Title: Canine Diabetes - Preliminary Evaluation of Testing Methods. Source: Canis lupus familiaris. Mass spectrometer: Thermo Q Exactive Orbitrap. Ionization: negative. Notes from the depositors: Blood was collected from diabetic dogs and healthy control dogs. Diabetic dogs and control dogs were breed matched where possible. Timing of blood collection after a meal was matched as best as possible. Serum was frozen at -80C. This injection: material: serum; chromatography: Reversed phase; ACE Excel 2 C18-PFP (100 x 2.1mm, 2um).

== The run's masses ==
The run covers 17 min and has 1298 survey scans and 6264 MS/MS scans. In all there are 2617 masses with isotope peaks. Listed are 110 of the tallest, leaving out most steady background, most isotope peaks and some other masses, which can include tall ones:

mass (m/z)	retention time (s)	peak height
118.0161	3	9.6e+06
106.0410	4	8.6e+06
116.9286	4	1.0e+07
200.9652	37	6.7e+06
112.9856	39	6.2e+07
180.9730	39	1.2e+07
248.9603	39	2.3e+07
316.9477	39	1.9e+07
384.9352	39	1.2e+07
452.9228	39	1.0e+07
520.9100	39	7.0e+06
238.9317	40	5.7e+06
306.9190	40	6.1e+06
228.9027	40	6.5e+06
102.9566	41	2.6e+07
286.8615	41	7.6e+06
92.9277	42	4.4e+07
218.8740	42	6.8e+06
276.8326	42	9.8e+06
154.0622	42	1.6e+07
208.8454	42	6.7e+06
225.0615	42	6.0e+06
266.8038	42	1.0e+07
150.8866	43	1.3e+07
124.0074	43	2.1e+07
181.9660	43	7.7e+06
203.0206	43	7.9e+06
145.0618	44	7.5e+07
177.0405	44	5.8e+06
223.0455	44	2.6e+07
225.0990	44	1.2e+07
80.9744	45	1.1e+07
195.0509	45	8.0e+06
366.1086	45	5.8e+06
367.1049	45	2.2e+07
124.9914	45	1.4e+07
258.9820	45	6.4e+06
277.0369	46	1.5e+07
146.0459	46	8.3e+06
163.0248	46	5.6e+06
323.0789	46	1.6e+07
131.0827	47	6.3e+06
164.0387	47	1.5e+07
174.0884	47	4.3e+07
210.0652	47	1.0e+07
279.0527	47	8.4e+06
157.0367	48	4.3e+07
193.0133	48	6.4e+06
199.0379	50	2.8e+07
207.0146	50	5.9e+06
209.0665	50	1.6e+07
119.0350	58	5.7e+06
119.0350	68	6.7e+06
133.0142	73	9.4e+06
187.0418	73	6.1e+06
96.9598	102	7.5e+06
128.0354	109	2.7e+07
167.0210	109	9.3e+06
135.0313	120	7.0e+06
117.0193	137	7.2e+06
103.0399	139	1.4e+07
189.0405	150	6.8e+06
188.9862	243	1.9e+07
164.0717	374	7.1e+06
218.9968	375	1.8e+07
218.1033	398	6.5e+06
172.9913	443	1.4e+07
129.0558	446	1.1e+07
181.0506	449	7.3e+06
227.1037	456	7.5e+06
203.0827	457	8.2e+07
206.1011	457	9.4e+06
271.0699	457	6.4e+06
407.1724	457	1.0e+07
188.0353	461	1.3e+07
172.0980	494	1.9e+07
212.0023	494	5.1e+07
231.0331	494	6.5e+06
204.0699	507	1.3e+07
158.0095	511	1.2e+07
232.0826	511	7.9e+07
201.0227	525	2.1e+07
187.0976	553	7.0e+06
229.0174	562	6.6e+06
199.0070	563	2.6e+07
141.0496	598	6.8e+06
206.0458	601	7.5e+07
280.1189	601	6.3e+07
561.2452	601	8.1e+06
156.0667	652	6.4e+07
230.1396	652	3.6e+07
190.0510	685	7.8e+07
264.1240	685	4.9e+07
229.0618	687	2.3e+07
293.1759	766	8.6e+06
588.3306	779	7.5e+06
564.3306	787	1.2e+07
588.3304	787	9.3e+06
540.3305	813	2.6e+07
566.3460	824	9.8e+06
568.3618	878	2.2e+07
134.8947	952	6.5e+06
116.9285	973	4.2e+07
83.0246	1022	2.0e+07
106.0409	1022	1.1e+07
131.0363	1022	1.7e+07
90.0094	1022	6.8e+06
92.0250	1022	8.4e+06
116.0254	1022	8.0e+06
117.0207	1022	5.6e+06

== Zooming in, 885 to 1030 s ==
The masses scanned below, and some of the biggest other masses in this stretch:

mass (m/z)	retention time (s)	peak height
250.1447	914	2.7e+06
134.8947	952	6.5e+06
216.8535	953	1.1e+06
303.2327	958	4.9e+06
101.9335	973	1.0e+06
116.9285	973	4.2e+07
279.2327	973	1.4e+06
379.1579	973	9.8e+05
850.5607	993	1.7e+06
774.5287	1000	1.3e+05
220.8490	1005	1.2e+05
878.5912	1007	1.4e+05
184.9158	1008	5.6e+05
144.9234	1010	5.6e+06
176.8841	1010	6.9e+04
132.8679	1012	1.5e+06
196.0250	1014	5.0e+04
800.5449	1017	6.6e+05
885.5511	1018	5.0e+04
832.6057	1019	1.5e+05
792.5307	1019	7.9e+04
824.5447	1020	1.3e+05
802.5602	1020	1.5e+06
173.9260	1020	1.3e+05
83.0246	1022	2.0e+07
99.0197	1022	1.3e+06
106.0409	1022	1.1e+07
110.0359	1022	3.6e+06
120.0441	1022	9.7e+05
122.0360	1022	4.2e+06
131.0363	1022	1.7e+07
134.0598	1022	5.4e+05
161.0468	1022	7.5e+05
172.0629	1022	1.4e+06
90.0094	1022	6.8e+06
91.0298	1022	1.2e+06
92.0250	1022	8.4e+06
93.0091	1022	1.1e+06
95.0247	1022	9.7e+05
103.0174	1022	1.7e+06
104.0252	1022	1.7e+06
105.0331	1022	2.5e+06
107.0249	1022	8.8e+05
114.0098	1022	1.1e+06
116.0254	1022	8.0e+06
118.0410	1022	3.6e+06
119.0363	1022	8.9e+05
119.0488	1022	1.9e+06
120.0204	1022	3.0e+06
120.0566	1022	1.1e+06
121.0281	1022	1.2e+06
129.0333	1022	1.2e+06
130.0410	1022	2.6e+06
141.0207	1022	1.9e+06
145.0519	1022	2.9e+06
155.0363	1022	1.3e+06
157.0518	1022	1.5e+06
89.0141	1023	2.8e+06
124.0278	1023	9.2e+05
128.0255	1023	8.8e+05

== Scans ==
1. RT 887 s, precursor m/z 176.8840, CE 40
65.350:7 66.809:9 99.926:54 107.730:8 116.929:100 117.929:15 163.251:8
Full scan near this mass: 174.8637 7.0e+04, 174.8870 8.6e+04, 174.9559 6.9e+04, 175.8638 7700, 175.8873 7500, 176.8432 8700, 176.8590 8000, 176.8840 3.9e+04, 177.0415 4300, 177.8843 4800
Reads as inorganic or metal-containing ion. Confidence 0.80.

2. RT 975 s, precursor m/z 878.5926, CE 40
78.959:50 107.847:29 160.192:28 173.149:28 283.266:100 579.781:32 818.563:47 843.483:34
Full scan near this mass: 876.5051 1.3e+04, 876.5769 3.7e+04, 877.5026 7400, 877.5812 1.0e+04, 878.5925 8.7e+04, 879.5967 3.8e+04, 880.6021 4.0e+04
Best ion formula, uncertain: C49H85NO10P-.

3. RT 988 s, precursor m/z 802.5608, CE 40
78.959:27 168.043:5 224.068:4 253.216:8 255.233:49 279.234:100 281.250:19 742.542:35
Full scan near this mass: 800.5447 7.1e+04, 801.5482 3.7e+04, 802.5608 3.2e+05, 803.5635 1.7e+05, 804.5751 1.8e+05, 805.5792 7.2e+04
Fragments are those of a phosphatidylcholine. Mass fits PC 16:0_18:2, C42H80NO8P, as [M+HCOO]-.
Assigned peaks:
  m/z 78.959 O3P-
  m/z 168.043 C4H11NO4P-
  m/z 253.216 C16H29O2-
  m/z 255.233 C16H31O2-
  m/z 279.234 C18H31O2-

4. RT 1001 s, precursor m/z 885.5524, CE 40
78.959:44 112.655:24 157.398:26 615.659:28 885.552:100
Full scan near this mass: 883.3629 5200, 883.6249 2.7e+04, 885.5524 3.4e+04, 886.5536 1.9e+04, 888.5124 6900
Best ion formula, uncertain: C47H82O13P-. A better scan would help confirm this.

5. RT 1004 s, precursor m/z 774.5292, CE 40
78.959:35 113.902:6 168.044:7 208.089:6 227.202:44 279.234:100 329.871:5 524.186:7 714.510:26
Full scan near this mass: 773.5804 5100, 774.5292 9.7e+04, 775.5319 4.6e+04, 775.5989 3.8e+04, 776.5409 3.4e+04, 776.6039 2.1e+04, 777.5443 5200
The fragments point to phosphatidylcholine: PC 14:0_18:2, C40H76NO8P, [M+HCOO]-.
Assigned peaks:
  m/z 78.959 O3P-
  m/z 168.044 C4H11NO4P-
  m/z 227.202 C14H27O2-
  m/z 279.234 C18H31O2-
  m/z 714.510 C39H73NO8P- (loss of C2H4O2)

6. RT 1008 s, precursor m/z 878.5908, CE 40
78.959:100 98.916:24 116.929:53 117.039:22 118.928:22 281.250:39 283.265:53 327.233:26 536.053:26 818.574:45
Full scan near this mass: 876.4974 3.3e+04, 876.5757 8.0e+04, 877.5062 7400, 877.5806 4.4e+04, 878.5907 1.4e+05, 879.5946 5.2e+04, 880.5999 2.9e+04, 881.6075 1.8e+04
[M+HCOO]- of PC 18:0_22:6, C48H84NO8P (rule-based lipid annotation). Chain lengths come from the fragments; sn-positions and double-bond positions are open.
Assigned peaks:
  m/z 78.959 O3P-
  m/z 283.265 C18H35O2-
  m/z 327.233 C22H31O2-

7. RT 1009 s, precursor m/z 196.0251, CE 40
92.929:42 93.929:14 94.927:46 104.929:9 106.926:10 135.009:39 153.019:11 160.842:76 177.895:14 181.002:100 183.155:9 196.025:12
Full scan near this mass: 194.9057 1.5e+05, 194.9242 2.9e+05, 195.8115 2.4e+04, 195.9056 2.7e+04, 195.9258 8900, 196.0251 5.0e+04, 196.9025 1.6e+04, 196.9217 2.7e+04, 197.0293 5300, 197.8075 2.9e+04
C8H6NO5-; most likely C8H7NO5 as [M-H]-. No structure assigned. The spectrum may be mixed.

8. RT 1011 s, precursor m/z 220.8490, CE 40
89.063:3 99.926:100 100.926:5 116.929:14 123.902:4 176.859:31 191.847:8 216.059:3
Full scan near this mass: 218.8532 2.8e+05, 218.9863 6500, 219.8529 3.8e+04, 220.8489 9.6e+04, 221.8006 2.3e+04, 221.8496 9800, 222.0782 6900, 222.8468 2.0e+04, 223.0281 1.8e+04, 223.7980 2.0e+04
Reads as inorganic or metal-containing ion. Confidence 0.80.

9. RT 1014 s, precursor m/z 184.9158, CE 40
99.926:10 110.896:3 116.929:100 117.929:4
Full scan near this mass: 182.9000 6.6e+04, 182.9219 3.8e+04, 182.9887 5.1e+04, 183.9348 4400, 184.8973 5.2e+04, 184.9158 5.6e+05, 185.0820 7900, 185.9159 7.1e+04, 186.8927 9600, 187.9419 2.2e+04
Reads as inorganic or metal-containing ion. Confidence 0.80.

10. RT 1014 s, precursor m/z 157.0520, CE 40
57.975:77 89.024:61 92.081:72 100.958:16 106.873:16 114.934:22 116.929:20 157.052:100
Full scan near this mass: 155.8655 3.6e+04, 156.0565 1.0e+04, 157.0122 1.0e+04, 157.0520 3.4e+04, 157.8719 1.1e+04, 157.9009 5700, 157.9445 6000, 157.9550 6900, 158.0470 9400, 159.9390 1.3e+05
The ion is C8H5N4-. A better scan would help confirm this. Some main peaks are unassigned, so the spectrum may be mixed.

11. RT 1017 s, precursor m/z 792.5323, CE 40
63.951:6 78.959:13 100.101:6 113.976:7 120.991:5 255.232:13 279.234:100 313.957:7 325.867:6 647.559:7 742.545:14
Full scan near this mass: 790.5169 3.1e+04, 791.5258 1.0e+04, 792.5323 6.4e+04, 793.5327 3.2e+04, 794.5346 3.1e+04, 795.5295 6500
This mass peaks at the same time as that of scan 3, and the two masses fit one molecule, C42H80NO8P, as [M+HCOO]- there and [M+Cl]- here. That would make the ion C42H80ClNO8P-.
Assigned peaks:
  m/z 279.234 C18H31O2-

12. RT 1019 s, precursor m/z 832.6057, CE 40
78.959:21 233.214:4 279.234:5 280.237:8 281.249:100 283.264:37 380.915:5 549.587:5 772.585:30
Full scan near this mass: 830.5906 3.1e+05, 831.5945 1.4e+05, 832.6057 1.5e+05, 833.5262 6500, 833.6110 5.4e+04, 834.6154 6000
phosphatidylcholine; PC 18:0_18:1; C44H86NO8P; [M+HCOO]-.
Assigned peaks:
  m/z 78.959 O3P-
  m/z 279.234 C18H31O2-
  m/z 281.249 C18H33O2-
  m/z 283.264 C18H35O2-
  m/z 772.585 C43H83NO8P- (loss of C2H4O2)

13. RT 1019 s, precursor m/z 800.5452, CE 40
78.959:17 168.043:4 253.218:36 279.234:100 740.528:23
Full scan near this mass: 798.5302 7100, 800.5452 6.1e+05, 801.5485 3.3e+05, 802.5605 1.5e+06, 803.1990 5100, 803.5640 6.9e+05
Fragments are those of a phosphatidylcholine. Mass fits PC 16:1_18:2, C42H78NO8P, as [M+HCOO]-.
Assigned peaks:
  m/z 78.959 O3P-
  m/z 168.043 C4H11NO4P-
  m/z 253.218 C16H29O2-

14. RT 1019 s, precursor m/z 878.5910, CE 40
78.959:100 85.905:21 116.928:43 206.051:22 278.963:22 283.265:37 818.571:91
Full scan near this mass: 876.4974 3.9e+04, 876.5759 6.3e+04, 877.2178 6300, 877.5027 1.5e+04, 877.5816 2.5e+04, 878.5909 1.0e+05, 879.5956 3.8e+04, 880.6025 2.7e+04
A weak lead: PE 42:6, C47H82NO8P, [M+CH3COO]-. Confidence 0.57.
Assigned peaks:
  m/z 78.959 O3P-
  m/z 818.571 C47H81NO8P- (loss of C2H4O2)

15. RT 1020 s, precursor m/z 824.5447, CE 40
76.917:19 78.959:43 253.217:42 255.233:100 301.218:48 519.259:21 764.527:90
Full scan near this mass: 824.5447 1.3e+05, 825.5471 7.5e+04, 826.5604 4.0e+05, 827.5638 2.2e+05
Fragments are those of a phosphatidylcholine. Mass fits PC 16:0_20:5, C44H78NO8P, as [M+HCOO]-.
Assigned peaks:
  m/z 78.959 O3P-
  m/z 253.217 C16H29O2-
  m/z 255.233 C16H31O2-
  m/z 301.218 C20H29O2-

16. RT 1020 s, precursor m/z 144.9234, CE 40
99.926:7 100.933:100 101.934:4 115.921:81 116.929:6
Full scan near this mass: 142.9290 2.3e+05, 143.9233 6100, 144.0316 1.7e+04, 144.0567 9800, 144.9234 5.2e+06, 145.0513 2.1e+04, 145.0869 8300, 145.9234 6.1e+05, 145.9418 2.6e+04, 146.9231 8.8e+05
Reads as inorganic or metal-containing ion. Confidence 0.80.

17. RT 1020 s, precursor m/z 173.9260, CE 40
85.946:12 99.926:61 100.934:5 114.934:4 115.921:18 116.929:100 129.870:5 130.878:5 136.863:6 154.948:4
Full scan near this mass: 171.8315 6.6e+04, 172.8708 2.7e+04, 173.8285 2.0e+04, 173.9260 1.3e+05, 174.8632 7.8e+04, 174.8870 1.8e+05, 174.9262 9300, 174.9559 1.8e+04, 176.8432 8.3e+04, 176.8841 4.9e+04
Reads as inorganic or metal-containing ion. Confidence 0.80.

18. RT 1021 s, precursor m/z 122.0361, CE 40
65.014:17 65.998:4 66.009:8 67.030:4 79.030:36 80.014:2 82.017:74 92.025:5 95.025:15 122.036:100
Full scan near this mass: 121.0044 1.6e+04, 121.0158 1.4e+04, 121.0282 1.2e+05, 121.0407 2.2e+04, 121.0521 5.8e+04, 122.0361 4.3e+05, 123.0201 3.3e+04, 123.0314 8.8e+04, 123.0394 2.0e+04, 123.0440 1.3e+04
C5H4N3O-; most likely C5H5N3O as [M-H]-. No structure assigned. Confidence 0.98.
Assigned peaks:
  m/z 65.014 C3HN2- (loss of C2H3NO)
  m/z 65.998 C3NO- (loss of C2H4N2)
  m/z 67.030 C3H3N2- (loss of C2HNO)
  m/z 79.030 C4H3N2- (loss of HNCO)
  m/z 82.017 C3H2N2O-•
  m/z 92.025 C4H2N3- (loss of CH2O)
  m/z 95.025 C4H3N2O- (loss of HCN)
  m/z 122.036 precursor

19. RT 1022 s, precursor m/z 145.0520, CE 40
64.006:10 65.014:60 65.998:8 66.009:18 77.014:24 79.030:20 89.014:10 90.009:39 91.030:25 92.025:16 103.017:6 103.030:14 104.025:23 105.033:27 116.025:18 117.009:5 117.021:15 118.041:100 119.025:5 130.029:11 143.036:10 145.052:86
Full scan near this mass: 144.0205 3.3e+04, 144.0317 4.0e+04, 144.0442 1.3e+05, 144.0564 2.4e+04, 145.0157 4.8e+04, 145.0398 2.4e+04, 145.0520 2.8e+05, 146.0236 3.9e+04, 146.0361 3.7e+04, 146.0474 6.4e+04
C7H5N4-; most likely C7H6N4 as [M-H]-. No structure assigned. Confidence 0.97.
Chance of each structure for C7H6N4 [M-H]-:
  2-amino-5-methyl-1H-pyrrole-3,4-dicarbonitrile, Cc1[nH]c(N)c(C#N)c1C#N, p=37%
  not listed, p=63%
Assigned peaks:
  m/z 64.006 C3N2-•
  m/z 65.014 C3HN2- (loss of C4H4N2)
  m/z 77.014 C4HN2- (loss of C3H4N2)
  m/z 79.030 C4H3N2- (loss of C3H2N2)
  m/z 90.009 C4N3- (loss of C3H5N)
  m/z 91.030 C5H3N2- (loss of C2H2N2)
  m/z 92.025 C4H2N3- (loss of C3H3N)
  m/z 105.033 C5H3N3-•
  m/z 118.041 C6H4N3- (loss of HCN)
  m/z 145.052 precursor

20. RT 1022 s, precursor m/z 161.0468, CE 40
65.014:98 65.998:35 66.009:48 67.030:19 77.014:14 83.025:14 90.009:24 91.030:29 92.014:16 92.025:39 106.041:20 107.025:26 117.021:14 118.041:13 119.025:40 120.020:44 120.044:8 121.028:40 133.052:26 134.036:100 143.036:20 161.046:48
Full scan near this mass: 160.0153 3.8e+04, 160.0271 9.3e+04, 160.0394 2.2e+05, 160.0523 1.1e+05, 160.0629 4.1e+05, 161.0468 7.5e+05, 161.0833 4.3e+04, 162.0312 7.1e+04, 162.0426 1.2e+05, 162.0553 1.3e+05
The ion is C7H5N4O-. Confidence 1.00.
Assigned peaks:
  m/z 65.014 C3HN2- (loss of C4H4N2O)
  m/z 65.998 C3NO- (loss of C4H5N3)
  m/z 67.030 C3H3N2- (loss of C4H2N2O)
  m/z 77.014 C4HN2- (loss of C3H4N2O)
  m/z 83.025 C3H3N2O- (loss of C4H2N2)
  m/z 90.009 C4N3- (loss of C3H5NO)
  m/z 91.030 C5H3N2- (loss of C2H2N2O)
  m/z 92.025 C4H2N3- (loss of C3H3NO)
  m/z 106.041 C5H4N3- (loss of C2HNO)
  m/z 107.025 C5H3N2O- (loss of C2H2N2)
  m/z 118.041 C6H4N3- (loss of HNCO)
  m/z 121.028 C5H3N3O-•
  m/z 133.052 C6H5N4- (loss of CO)
  m/z 134.036 C6H4N3O- (loss of HCN)
  m/z 161.046 precursor

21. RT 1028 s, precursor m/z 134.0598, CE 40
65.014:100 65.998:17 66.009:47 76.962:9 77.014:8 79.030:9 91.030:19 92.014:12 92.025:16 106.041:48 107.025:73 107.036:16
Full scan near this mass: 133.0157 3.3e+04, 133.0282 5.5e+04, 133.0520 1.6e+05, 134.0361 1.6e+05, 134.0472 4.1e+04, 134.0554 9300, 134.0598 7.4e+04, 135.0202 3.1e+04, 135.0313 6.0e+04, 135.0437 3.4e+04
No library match. No formula scored well. The spectrum may be mixed.

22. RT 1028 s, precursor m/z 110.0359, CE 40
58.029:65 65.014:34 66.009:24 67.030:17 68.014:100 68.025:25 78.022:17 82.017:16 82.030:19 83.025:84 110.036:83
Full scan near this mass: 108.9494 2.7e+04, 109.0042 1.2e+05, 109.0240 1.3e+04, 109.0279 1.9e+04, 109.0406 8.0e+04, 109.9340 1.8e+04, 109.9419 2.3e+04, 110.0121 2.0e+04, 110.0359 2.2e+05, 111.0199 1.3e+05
C4H4N3O-; most likely C4H5N3O as [M-H]-. No structure assigned. Confidence 0.99.
Chance of each structure for C4H5N3O [M-H]-:
  N-[(E)-cyanomethylideneamino]acetamide, CC(=O)NN=CC#N, p=28%
  N-(cyanoiminomethyl)acetamide, CC(=O)NC=NC#N, p=4%
  not listed, p=68%
Assigned peaks:
  m/z 65.014 C3HN2- (loss of CH3NO)
  m/z 67.030 C3H3N2- (loss of HNCO)
  m/z 68.014 C3H2NO- (loss of CH2N2)
  m/z 82.017 C3H2N2O-•
  m/z 83.025 C3H3N2O- (loss of HCN)
  m/z 110.036 precursor

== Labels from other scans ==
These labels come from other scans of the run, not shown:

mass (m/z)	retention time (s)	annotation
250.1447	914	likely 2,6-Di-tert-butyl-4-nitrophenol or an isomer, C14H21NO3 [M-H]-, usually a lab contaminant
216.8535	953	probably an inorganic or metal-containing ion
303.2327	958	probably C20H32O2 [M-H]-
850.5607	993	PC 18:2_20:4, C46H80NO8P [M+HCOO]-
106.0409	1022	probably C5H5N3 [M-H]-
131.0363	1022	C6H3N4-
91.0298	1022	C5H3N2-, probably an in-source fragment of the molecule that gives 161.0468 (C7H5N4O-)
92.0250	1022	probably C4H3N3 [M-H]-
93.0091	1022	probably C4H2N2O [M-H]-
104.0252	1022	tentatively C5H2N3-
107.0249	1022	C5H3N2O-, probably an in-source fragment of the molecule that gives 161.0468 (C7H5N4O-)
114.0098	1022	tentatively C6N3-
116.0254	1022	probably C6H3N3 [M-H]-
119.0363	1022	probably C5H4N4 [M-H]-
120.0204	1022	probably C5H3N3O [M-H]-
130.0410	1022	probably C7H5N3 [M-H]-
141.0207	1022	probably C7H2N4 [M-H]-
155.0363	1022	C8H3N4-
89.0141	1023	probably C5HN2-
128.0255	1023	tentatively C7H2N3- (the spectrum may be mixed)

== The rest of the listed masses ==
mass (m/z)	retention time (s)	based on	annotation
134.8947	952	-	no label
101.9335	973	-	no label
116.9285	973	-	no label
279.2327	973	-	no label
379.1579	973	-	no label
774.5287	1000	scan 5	PC 14:0_18:2, C40H76NO8P [M+HCOO]-
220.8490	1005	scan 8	probably an inorganic or metal-containing ion
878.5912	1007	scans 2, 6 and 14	PC 18:0_22:6, C48H84NO8P [M+HCOO]-
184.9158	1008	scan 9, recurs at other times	probably an inorganic or metal-containing ion (perhaps background, or a peak's tail)
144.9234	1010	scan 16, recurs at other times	probably an inorganic or metal-containing ion (perhaps background, or a peak's tail)
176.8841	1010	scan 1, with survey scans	probably an isotope peak of 174.8870
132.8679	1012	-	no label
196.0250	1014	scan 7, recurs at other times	probably C8H7NO5 [M-H]- (the spectrum may be mixed) (perhaps background, or a peak's tail)
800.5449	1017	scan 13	PC 16:1_18:2, C42H78NO8P [M+HCOO]-
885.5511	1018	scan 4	tentatively C47H82O13P-
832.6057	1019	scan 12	PC 18:0_18:1, C44H86NO8P [M+HCOO]-
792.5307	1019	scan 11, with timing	probably [M+Cl]- of the molecule that gives 802.5602 (PC 16:0_18:2)
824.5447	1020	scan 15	PC 16:0_20:5, C44H78NO8P [M+HCOO]-
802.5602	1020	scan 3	PC 16:0_18:2, C42H80NO8P [M+HCOO]-
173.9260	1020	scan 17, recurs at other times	probably an inorganic or metal-containing ion (perhaps background, or a peak's tail)
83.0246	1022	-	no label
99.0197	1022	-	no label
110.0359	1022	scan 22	probably C4H5N3O [M-H]-
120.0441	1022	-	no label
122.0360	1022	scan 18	probably C5H5N3O [M-H]-
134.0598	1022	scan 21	no label
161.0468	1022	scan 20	C7H5N4O-
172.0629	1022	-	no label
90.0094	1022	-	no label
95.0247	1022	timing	probably an in-source fragment of the molecule that gives 122.0360 (C5H5N3O)
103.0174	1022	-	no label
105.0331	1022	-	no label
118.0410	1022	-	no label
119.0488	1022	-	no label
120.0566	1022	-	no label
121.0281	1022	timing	probably an in-source fragment of the molecule that gives 161.0468 (C7H5N4O-)
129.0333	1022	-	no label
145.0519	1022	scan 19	probably C7H6N4 [M-H]-
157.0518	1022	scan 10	probably C8H5N4- (the spectrum may be mixed)
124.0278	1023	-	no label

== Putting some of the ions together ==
- At 1020 s, 2 masses probably come from one molecule, PC 16:0_18:2 (C42H80NO8P): 802.5602 [M+HCOO]- and 792.5307 [M+Cl]-.
- At 1022 s, 2 masses probably come from one molecule, C5H5N3O: 122.0360 [M-H]- and 95.0247 fragment.